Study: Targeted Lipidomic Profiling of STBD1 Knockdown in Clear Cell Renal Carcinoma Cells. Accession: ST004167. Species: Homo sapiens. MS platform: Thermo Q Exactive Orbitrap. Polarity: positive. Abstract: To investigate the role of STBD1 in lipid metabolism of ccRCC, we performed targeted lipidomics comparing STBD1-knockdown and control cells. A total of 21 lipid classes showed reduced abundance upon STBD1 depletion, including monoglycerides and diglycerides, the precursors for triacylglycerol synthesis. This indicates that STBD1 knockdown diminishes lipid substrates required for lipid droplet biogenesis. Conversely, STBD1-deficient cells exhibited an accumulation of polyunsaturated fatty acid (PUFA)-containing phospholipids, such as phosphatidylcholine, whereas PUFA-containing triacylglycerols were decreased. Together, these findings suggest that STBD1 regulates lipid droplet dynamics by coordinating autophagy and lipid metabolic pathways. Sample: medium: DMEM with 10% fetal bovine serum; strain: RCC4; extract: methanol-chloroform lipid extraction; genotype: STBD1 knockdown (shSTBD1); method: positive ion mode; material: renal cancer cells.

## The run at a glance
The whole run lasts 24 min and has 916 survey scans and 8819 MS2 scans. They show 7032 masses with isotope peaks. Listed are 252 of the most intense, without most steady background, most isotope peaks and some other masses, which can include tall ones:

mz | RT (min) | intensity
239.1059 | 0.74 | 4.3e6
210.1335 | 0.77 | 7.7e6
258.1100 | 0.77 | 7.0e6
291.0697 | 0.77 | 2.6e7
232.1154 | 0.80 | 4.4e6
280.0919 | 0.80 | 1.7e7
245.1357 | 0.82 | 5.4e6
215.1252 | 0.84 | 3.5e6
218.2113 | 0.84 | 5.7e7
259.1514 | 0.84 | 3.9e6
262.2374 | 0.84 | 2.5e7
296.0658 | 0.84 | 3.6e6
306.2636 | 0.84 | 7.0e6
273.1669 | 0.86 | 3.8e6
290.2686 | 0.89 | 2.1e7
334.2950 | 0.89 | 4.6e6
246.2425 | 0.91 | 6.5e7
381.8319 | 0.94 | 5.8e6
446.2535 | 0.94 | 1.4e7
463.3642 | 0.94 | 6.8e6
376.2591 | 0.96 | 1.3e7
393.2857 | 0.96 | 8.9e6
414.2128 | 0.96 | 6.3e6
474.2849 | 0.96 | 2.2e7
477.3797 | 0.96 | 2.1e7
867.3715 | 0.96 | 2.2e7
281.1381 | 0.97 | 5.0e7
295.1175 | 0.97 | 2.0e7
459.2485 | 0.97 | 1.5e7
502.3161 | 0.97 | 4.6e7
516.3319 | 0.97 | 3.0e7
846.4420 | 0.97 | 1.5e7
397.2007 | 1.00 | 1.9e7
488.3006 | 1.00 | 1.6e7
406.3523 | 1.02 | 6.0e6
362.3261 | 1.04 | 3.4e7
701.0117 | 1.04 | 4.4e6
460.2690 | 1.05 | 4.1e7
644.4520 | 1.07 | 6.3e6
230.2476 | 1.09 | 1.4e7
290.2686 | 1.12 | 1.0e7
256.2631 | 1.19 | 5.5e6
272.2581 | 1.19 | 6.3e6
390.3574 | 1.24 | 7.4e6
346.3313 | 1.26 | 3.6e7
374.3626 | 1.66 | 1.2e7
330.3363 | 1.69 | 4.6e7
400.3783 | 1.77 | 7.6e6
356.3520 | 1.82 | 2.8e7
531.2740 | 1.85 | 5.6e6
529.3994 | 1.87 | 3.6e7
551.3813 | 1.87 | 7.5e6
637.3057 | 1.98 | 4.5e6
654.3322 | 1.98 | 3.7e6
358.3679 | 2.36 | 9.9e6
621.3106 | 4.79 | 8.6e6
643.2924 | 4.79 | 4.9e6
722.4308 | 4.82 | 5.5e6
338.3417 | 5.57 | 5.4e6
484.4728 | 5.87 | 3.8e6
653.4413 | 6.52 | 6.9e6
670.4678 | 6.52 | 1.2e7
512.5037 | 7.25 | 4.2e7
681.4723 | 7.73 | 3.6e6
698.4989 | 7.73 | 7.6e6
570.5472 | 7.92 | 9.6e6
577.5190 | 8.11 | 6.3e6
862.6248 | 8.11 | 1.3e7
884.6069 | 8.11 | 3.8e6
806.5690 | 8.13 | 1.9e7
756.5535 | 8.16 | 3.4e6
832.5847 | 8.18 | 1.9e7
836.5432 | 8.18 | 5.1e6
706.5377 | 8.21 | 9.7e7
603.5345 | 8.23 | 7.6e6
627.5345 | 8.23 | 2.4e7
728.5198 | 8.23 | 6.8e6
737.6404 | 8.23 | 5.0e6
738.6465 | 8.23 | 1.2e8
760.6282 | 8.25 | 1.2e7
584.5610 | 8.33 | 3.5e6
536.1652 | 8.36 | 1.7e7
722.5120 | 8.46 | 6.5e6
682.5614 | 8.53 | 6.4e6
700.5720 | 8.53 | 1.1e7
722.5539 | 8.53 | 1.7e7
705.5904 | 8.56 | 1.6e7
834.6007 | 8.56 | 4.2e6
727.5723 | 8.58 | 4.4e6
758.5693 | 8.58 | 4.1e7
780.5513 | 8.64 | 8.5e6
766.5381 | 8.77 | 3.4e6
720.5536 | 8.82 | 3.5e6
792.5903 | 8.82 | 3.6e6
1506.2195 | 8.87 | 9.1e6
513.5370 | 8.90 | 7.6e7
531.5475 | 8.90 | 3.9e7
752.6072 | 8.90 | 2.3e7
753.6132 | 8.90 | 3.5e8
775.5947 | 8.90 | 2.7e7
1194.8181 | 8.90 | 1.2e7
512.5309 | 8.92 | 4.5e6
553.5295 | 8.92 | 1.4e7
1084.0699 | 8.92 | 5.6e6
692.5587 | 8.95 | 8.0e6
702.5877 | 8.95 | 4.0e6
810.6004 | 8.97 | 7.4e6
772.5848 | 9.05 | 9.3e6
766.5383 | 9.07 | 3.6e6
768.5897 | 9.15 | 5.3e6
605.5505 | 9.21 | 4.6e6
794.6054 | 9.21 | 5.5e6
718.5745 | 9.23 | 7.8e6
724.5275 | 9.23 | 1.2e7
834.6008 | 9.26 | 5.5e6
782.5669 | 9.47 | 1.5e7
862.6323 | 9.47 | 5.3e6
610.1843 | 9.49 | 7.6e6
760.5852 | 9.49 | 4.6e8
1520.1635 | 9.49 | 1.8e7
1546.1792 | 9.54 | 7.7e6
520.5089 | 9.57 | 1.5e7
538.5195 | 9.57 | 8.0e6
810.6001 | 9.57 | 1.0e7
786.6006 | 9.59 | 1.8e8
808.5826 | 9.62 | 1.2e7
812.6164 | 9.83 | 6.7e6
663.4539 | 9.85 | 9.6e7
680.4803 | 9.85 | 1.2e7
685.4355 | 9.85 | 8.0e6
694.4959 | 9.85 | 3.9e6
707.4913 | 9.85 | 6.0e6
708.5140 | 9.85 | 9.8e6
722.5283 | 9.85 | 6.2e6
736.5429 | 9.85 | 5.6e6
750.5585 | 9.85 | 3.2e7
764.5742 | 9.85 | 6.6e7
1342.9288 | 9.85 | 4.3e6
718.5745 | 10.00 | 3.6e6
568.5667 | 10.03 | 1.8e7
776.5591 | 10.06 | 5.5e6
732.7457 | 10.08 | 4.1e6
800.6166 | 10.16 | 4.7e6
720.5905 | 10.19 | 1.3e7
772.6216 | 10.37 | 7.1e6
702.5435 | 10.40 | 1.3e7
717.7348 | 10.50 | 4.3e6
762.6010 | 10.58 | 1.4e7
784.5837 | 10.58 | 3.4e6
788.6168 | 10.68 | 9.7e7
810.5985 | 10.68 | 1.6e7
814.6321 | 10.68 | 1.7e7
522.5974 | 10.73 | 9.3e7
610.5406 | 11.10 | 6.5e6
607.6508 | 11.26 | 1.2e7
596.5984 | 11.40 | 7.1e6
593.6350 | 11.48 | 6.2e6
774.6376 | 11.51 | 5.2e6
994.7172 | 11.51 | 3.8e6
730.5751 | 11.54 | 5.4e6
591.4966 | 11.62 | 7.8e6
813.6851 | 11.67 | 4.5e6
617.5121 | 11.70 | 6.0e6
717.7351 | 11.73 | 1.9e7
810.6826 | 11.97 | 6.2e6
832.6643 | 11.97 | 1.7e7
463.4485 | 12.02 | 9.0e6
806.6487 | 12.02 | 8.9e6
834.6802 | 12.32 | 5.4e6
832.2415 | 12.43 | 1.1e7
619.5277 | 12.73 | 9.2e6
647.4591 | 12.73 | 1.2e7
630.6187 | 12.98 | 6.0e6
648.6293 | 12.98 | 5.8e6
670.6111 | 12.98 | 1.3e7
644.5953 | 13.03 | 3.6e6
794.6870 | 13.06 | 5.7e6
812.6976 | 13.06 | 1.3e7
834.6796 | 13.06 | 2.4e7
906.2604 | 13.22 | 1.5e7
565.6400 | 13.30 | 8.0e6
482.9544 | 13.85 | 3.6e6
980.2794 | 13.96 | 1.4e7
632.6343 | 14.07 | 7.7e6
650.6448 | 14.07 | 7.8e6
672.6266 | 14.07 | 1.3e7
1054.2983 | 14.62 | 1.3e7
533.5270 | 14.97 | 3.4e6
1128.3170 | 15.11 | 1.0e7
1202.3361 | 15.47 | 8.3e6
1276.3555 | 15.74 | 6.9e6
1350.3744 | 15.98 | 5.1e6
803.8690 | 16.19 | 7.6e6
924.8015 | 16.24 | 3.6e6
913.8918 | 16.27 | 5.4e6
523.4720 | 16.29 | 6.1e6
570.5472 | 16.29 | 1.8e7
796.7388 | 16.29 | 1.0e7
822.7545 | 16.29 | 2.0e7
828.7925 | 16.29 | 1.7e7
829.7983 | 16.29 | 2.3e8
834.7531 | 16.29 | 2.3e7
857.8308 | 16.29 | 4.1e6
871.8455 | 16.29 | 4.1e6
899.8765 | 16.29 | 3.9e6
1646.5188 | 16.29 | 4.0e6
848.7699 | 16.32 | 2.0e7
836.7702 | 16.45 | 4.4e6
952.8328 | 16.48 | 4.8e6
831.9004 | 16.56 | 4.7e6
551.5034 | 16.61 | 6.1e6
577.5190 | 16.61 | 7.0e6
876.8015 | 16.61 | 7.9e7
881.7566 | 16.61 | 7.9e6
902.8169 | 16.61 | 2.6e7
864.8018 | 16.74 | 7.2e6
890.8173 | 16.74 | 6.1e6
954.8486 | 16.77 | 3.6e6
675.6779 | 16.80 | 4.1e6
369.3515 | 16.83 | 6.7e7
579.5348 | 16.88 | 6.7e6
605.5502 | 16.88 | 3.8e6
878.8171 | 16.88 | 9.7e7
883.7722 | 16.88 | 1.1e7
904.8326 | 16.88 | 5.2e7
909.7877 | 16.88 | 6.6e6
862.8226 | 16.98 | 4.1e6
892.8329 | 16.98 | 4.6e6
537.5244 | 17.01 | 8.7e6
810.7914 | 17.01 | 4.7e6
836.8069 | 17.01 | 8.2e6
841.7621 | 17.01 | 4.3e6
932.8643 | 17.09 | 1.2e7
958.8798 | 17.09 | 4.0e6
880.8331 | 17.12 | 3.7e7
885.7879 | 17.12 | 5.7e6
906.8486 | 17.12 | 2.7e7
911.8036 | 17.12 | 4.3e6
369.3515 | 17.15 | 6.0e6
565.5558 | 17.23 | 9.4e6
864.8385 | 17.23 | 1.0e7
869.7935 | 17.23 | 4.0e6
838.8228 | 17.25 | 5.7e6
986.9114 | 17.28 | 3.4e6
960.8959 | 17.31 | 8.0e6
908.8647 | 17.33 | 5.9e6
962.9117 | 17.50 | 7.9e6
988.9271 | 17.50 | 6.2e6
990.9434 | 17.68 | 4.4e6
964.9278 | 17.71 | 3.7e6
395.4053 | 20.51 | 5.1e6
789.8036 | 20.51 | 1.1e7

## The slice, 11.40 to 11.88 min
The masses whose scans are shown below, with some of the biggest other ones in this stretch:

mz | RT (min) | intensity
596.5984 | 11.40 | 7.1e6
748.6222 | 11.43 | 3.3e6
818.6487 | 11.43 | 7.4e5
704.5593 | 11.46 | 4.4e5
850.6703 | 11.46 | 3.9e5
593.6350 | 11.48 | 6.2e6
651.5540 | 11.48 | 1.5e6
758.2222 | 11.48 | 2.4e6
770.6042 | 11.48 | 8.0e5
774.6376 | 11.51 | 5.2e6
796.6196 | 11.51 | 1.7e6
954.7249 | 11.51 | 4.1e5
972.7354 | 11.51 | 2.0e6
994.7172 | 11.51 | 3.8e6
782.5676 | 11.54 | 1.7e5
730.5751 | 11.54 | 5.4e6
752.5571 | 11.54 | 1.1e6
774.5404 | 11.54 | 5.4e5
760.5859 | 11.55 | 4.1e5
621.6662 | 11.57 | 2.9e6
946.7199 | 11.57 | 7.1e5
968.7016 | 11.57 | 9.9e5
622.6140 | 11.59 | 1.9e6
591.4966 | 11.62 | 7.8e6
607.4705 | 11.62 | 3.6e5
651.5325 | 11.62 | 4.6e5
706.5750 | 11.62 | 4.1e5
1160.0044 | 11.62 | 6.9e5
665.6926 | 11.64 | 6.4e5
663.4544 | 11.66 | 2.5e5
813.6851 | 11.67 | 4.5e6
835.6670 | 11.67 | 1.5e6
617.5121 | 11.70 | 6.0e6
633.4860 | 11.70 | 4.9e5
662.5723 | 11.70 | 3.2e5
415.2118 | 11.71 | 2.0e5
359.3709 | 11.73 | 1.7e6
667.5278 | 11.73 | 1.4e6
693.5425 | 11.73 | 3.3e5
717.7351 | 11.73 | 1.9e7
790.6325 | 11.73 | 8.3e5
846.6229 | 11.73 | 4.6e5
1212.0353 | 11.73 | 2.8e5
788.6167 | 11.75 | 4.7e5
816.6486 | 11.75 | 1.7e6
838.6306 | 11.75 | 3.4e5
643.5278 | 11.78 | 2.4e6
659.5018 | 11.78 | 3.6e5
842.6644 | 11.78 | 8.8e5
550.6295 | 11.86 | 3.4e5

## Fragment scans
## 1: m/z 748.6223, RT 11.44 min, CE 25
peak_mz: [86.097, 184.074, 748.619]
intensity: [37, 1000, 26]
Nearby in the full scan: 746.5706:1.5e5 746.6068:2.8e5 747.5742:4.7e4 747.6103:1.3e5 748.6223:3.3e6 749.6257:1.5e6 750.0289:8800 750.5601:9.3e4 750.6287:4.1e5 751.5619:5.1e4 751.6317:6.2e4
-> Lipid PC O-34:0 (C42H86NO7P, [M+H]+); chains and positions are not fixed.
Peak assignments:
  748.619 C42H87NO7P+ (precursor)
  184.074 C5H15NO4P+

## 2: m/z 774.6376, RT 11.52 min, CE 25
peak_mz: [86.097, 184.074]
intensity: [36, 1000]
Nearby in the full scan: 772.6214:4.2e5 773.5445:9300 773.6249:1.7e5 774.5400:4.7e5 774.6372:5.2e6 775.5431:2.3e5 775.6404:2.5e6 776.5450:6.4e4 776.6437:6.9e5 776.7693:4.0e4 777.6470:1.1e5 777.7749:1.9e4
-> Lipid PC O-36:1 (C44H88NO7P, [M+H]+); chains and positions are not fixed.
Peak assignments:
  184.074 C5H15NO4P+

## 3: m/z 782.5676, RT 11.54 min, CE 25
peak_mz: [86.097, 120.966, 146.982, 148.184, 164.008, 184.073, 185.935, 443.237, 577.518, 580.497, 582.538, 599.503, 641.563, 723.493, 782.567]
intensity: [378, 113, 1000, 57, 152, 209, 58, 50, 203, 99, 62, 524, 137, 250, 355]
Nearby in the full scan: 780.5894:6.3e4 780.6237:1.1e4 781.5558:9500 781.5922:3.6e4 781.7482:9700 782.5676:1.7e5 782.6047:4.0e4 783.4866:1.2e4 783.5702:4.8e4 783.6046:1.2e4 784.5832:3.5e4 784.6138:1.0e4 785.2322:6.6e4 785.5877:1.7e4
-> Lipid PC 34:1 (C42H82NO8P, [M+Na]+); chains and positions are not fixed.
Peak assignments:
  782.567 C42H82NNaO8P+ (precursor)
  641.563 C37H79NaO4P+
  599.503 C37H68NaO4+
  580.497 C35H66NO5+
  577.518 C35H70NaO4+
  164.008 C2H8NNaO4P+
  146.982 C2H5NaO4P+
  86.097 C5H12N+

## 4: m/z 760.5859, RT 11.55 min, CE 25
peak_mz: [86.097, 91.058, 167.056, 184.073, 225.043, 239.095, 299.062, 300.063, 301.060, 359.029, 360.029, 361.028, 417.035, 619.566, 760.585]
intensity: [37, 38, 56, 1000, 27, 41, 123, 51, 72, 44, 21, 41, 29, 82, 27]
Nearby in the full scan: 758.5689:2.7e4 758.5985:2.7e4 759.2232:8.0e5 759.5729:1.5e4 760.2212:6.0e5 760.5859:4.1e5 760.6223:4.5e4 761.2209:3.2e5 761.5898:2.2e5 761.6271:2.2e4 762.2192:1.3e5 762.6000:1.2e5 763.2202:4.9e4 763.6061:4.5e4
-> The ion is C42H83NO8P+.
Peak assignments:
  760.585 C42H83NO8P+ (precursor)
  184.073 C5H15NO4P+

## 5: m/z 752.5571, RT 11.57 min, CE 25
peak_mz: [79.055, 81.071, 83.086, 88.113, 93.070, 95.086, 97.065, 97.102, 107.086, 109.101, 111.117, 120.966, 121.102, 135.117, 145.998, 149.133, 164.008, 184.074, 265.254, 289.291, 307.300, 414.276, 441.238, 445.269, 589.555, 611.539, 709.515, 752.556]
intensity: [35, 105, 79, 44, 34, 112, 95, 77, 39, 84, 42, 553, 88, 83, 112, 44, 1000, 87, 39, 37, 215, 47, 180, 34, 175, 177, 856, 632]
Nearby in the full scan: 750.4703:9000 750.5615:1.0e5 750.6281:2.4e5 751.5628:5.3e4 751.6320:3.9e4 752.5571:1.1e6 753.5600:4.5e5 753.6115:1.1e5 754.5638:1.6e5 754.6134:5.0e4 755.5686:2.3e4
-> The ion is C41H80NNaO7P+. Likely class: Glycerophospholipids. This ion alone may not settle the call.
Peak assignments:
  752.556 C41H80NNaO7P+ (precursor)
  611.539 C39H72NaO3+
  589.555 C37H74NaO3+
  414.276 C20H42NNaO4P+
  307.300 C21H39O+
  164.008 C2H8NNaO4P+
  149.133 C11H17+
  145.998 C2H6NNaO3P+
  135.117 C10H15+
  121.102 C9H13+
  111.117 C8H15+
  109.101 C8H13+
  97.102 C7H13+
  97.065 C6H9O+
  95.086 C7H11+
  88.113 C5H14N+
  83.086 C6H11+
  81.071 C6H9+

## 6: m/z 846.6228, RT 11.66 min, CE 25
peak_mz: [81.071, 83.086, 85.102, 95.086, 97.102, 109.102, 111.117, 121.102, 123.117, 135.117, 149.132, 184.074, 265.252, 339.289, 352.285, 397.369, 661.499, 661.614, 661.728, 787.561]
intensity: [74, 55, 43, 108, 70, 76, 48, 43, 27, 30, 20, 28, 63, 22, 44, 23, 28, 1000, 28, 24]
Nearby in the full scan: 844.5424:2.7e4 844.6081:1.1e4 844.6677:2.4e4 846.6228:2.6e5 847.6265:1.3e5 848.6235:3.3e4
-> Fragments are those of a phosphatidylserine. Mass fits PS 40:1, C46H88NO10P, as [M+H]+.
Peak assignments:
  121.102 C9H13+
  111.117 C8H15+
  109.102 C8H13+
  97.102 C7H13+
  95.086 C7H11+
  85.102 C6H13+
  83.086 C6H11+
  81.071 C6H9+

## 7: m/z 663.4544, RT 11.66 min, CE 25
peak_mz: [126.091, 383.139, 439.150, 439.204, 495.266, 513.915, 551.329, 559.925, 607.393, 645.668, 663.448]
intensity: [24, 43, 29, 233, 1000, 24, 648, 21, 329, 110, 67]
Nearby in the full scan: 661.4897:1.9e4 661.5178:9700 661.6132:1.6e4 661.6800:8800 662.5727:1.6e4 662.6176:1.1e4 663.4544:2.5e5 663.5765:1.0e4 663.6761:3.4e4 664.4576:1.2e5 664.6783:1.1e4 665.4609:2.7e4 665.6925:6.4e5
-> [M+H]+ of C42H63O4P, probably Tris(2,4-di-tert-butylphenyl)phosphate, CC(C)(C)c1ccc(OP(=O)(Oc2ccc(C(C)(C)C)cc2C(C)(C)C)Oc2ccc(C(C)(C)C)cc2C(C)(C)C)c(C(C)(C)C)c1.

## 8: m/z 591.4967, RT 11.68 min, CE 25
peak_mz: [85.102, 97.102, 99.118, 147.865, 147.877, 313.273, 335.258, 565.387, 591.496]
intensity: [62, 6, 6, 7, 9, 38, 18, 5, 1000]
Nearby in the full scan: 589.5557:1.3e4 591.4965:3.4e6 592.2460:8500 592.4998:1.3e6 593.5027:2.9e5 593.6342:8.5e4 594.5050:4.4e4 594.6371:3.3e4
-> Best ion formula, uncertain: C35H68NaO5+.
Peak assignments:
  591.496 C35H68NaO5+ (precursor)
  335.258 C19H36NaO3+
  99.118 C7H15+
  97.102 C7H13+
  85.102 C6H13+

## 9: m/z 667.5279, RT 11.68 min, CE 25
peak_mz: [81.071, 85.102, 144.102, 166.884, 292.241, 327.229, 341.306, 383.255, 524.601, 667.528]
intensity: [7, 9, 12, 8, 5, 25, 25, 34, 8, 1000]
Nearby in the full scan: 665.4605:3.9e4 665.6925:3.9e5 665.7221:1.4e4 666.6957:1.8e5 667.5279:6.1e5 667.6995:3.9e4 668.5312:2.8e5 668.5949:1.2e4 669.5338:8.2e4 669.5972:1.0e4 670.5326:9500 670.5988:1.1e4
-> Best ion formula, uncertain: C41H72NaO5+. This ion alone may not settle the call.

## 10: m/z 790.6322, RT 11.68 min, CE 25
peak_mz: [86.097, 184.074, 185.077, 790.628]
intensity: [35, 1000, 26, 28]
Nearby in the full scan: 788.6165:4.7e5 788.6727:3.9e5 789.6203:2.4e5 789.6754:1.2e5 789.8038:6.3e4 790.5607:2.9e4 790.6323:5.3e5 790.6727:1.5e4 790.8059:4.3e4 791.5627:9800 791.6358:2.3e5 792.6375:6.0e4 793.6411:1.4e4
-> Level 3: PC 36:0 | C44H88NO8P | [M+H]+.
Peak assignments:
  790.628 C44H89NO8P+ (precursor)
  184.074 C5H15NO4P+

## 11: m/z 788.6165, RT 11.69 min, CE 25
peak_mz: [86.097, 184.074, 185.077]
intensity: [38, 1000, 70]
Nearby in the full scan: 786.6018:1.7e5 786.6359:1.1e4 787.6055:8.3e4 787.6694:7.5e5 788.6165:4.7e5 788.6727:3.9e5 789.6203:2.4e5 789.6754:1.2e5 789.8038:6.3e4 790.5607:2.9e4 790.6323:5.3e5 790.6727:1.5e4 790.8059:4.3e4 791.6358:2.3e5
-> Lipid PC 36:1 (C44H86NO8P, [M+H]+); chains and positions are not fixed.
Peak assignments:
  184.074 C5H15NO4P+

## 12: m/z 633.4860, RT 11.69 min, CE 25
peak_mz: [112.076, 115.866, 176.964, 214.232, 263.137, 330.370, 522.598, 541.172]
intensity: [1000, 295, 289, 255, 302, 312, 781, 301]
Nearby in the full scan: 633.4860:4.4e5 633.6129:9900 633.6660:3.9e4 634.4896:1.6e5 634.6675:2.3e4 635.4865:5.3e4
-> The ion is C37H70KO5+. This ion alone may not settle the call.

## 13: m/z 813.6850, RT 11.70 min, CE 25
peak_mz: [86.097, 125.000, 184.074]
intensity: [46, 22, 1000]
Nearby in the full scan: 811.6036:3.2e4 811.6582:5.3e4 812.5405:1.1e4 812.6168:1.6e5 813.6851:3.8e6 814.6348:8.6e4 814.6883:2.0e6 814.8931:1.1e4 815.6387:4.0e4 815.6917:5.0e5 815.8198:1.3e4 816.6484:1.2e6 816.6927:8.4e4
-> Lipid SM 42:2;O2 (C47H93N2O6P, [M+H]+); chains and positions are not fixed.
Peak assignments:
  184.074 C5H15NO4P+
  86.097 C5H12N+

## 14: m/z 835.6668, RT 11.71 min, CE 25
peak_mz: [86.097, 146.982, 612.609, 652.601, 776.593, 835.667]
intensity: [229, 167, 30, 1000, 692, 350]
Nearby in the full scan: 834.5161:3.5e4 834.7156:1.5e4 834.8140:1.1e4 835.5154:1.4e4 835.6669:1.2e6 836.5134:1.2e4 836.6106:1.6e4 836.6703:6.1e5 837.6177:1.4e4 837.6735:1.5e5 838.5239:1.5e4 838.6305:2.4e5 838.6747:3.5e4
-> Comes out with scan 13, and the two masses fit one molecule, C47H93N2O6P, as [M+H]+ there and [M+Na]+ here. That would make the ion C47H93N2NaO6P+.

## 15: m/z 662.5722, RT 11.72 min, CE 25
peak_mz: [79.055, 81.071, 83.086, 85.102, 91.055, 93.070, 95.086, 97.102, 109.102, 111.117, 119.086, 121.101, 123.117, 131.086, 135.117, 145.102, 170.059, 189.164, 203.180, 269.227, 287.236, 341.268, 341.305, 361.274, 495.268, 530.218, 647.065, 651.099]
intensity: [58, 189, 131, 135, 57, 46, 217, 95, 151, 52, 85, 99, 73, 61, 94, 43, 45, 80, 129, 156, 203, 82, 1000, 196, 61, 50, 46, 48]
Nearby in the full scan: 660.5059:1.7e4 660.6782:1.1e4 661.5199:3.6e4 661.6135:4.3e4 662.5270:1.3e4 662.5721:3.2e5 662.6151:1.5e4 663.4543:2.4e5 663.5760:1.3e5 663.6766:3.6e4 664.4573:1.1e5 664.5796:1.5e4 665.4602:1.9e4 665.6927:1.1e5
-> Best ion formula, uncertain: C41H76NO5+.

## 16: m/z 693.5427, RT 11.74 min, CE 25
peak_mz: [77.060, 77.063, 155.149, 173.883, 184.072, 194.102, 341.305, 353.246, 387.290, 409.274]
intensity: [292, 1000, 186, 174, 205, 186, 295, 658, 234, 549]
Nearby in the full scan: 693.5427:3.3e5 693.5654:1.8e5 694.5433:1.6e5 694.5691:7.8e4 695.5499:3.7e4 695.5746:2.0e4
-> The ion is C43H74NaO5+. Likely class: Glycerolipids. This ion alone may not settle the call.
Peak assignments:
  409.274 C25H38NaO3+
  387.290 C23H40NaO3+
  353.246 C22H34NaO2+
  77.060 C3H9O2+

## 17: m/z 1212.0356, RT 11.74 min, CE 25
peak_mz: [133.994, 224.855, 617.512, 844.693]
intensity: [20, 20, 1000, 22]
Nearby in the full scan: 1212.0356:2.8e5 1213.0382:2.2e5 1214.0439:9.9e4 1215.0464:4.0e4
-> Appears at about the same time as scan 12, and the two masses fit one molecule, C37H70O5, as [M+K]+ there and [2M+Na]+ here. The ion is then C74H140NaO10+.

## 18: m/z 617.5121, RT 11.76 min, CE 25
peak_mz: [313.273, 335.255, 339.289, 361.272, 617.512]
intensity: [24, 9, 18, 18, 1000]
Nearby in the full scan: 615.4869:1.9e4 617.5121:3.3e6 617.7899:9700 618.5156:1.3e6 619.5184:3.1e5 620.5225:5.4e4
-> Comes out with scan 12, and the two masses fit one molecule, C37H70O5, as [M+K]+ there and [M+Na]+ here. The ion is then C37H70NaO5+.

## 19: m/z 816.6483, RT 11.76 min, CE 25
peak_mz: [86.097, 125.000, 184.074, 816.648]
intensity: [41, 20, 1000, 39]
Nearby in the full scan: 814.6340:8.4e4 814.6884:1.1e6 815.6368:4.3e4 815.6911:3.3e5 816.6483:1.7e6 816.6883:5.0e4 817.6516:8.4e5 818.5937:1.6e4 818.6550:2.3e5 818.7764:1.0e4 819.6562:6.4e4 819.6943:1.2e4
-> Ion C46H91NO8P+, likely [M+H]+ of C46H90NO8P; structure open. Likely class: Glycerophospholipids.
Peak assignments:
  816.648 C46H91NO8P+ (precursor)
  184.074 C5H15NO4P+
  86.097 C5H12N+

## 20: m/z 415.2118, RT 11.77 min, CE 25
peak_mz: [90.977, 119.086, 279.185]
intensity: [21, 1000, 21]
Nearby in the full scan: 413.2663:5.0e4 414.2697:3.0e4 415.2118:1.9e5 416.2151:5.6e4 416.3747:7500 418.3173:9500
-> Best ion formula, uncertain: C24H31O6+.
Peak assignments:
  119.086 C9H11+

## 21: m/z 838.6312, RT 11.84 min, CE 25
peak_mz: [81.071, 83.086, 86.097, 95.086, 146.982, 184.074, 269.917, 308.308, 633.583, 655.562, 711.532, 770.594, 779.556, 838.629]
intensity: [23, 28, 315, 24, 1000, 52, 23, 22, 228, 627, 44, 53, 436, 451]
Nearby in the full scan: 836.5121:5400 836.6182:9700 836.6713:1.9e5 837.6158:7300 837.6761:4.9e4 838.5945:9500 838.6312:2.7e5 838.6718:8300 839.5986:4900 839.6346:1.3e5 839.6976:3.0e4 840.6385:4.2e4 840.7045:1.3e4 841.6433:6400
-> Appears at about the same time as scan 19, and the two masses fit one molecule, C46H90NO8P, as [M+H]+ there and [M+Na]+ here. Lipid PC 38:1 (C46H90NO8P, [M+Na]+); chains and positions are not fixed. This ion alone may not settle the call.
Peak assignments:
  838.629 C46H90NNaO8P+ (precursor)
  711.532 C39H77NaO7P+
  146.982 C2H5NaO4P+
  86.097 C5H12N+

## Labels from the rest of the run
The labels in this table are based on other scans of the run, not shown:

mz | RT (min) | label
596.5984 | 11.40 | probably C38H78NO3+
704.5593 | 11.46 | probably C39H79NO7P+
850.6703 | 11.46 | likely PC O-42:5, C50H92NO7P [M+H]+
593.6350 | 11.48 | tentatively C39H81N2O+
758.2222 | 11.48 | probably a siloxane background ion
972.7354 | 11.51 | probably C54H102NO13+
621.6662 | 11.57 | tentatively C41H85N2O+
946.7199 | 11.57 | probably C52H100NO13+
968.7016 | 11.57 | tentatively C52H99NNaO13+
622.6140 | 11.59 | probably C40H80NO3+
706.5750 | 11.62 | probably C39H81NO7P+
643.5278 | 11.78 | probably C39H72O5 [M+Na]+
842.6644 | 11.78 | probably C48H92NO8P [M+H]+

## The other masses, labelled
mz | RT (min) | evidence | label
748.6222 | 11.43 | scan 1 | PC O-34:0, C42H86NO7P [M+H]+
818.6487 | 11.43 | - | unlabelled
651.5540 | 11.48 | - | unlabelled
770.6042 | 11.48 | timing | probably [M+Na]+ of the molecule that gives 748.6222 (PC O-34:0)
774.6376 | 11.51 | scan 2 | PC O-36:1, C44H88NO7P [M+H]+
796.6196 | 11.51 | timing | probably [M+Na]+ of the molecule that gives 774.6376 (PC O-36:1)
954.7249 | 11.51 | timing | probably [M+H-H2O]+ of the molecule that gives 972.7354 (C54H101NO13)
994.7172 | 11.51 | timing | probably [M+Na]+ of the molecule that gives 972.7354 (C54H101NO13)
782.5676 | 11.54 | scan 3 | PC 34:1, C42H82NO8P [M+Na]+
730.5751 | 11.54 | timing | probably [M+H]+ of the molecule that gives 752.5571 (C41H80NO7P)
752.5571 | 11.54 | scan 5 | probably C41H80NNaO7P+, which with 730.5751 and 774.5404 fits [M+Na]+ of C41H80NO7P
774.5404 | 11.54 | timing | probably [M+2Na-H]+ of the molecule that gives 752.5571 (C41H80NO7P)
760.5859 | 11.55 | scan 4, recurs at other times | C42H83NO8P+ (perhaps background, or a peak's tail)
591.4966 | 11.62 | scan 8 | tentatively C35H68NaO5+, which with 607.4705 and 1160.0044 fits [M+Na]+ of C35H68O5
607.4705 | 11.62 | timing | probably [M+K]+ of the molecule that gives 591.4966 (tentatively C35H68O5)
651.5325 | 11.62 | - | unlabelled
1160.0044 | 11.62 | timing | probably [2M+Na]+ of the molecule that gives 591.4966 (tentatively C35H68O5)
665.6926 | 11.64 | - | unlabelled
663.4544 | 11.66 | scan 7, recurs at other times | likely Tris(2,4-di-tert-butylphenyl)phosphate, C42H63O4P [M+H]+, usually a lab contaminant (perhaps background, or a peak's tail)
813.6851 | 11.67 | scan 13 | SM 42:2;O2, C47H93N2O6P [M+H]+
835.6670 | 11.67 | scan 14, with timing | probably [M+Na]+ of the molecule that gives 813.6851 (SM 42:2;O2)
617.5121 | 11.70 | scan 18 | probably C37H70NaO5+, which with 633.4860 and 1212.0353 fits [M+Na]+ of C37H70O5
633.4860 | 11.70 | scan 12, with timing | probably [M+K]+ of the molecule that gives 617.5121 (C37H70O5)
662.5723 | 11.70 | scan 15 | tentatively C41H76NO5+
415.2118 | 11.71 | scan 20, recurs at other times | tentatively C24H31O6+ (perhaps background, or a peak's tail)
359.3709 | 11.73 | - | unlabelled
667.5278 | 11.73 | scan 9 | tentatively C41H72NaO5+
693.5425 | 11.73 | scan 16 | probably C43H74NaO5+
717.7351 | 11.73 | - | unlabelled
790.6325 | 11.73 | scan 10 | PC 36:0, C44H88NO8P [M+H]+
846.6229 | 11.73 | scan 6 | PS 40:1, C46H88NO10P [M+H]+
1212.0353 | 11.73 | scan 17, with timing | probably [2M+Na]+ of the molecule that gives 617.5121 (C37H70O5)
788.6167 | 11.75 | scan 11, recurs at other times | PC 36:1, C44H86NO8P [M+H]+ (perhaps background, or a peak's tail)
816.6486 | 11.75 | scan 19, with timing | probably [M+H]+ of the molecule that gives 838.6306 (likely PC 38:1)
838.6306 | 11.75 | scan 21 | likely PC 38:1, C46H90NO8P [M+Na]+
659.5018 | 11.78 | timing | probably [M+K]+ of the molecule that gives 643.5278 (C39H72O5)
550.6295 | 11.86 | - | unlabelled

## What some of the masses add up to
- At 11.43 min, 2 masses probably come from one molecule, PC O-34:0 (C42H86NO7P): 748.6222 [M+H]+ and 770.6042 [M+Na]+.
- At 11.51 min, 2 masses probably come from one molecule, PC O-36:1 (C44H88NO7P): 774.6376 [M+H]+ and 796.6196 [M+Na]+.
- At 11.51 min, 3 masses probably come from one molecule, C54H101NO13: 972.7354 [M+H]+, 994.7172 [M+Na]+ and 954.7249 [M+H-H2O]+.
- At 11.54 min, 3 masses probably come from one molecule, C41H80NO7P: 752.5571 [M+Na]+, 730.5751 [M+H]+ and 774.5404 [M+2Na-H]+.
- At 11.62 min, 3 masses probably come from one molecule, C35H68O5: 591.4966 [M+Na]+, 607.4705 [M+K]+ and 1160.0044 [2M+Na]+.
- At 11.67 min, 2 masses probably come from one molecule, SM 42:2;O2 (C47H93N2O6P): 813.6851 [M+H]+ and 835.6670 [M+Na]+.
- At 11.70 min, 3 masses probably come from one molecule, C37H70O5: 617.5121 [M+Na]+, 633.4860 [M+K]+ and 1212.0353 [2M+Na]+.
- At 11.75 min, 2 masses probably come from one molecule, likely PC 38:1 (C46H90NO8P): 838.6306 [M+Na]+ and 816.6486 [M+H]+.
- At 11.78 min, 2 masses probably come from one molecule, C39H72O5: 643.5278 [M+Na]+ and 659.5018 [M+K]+.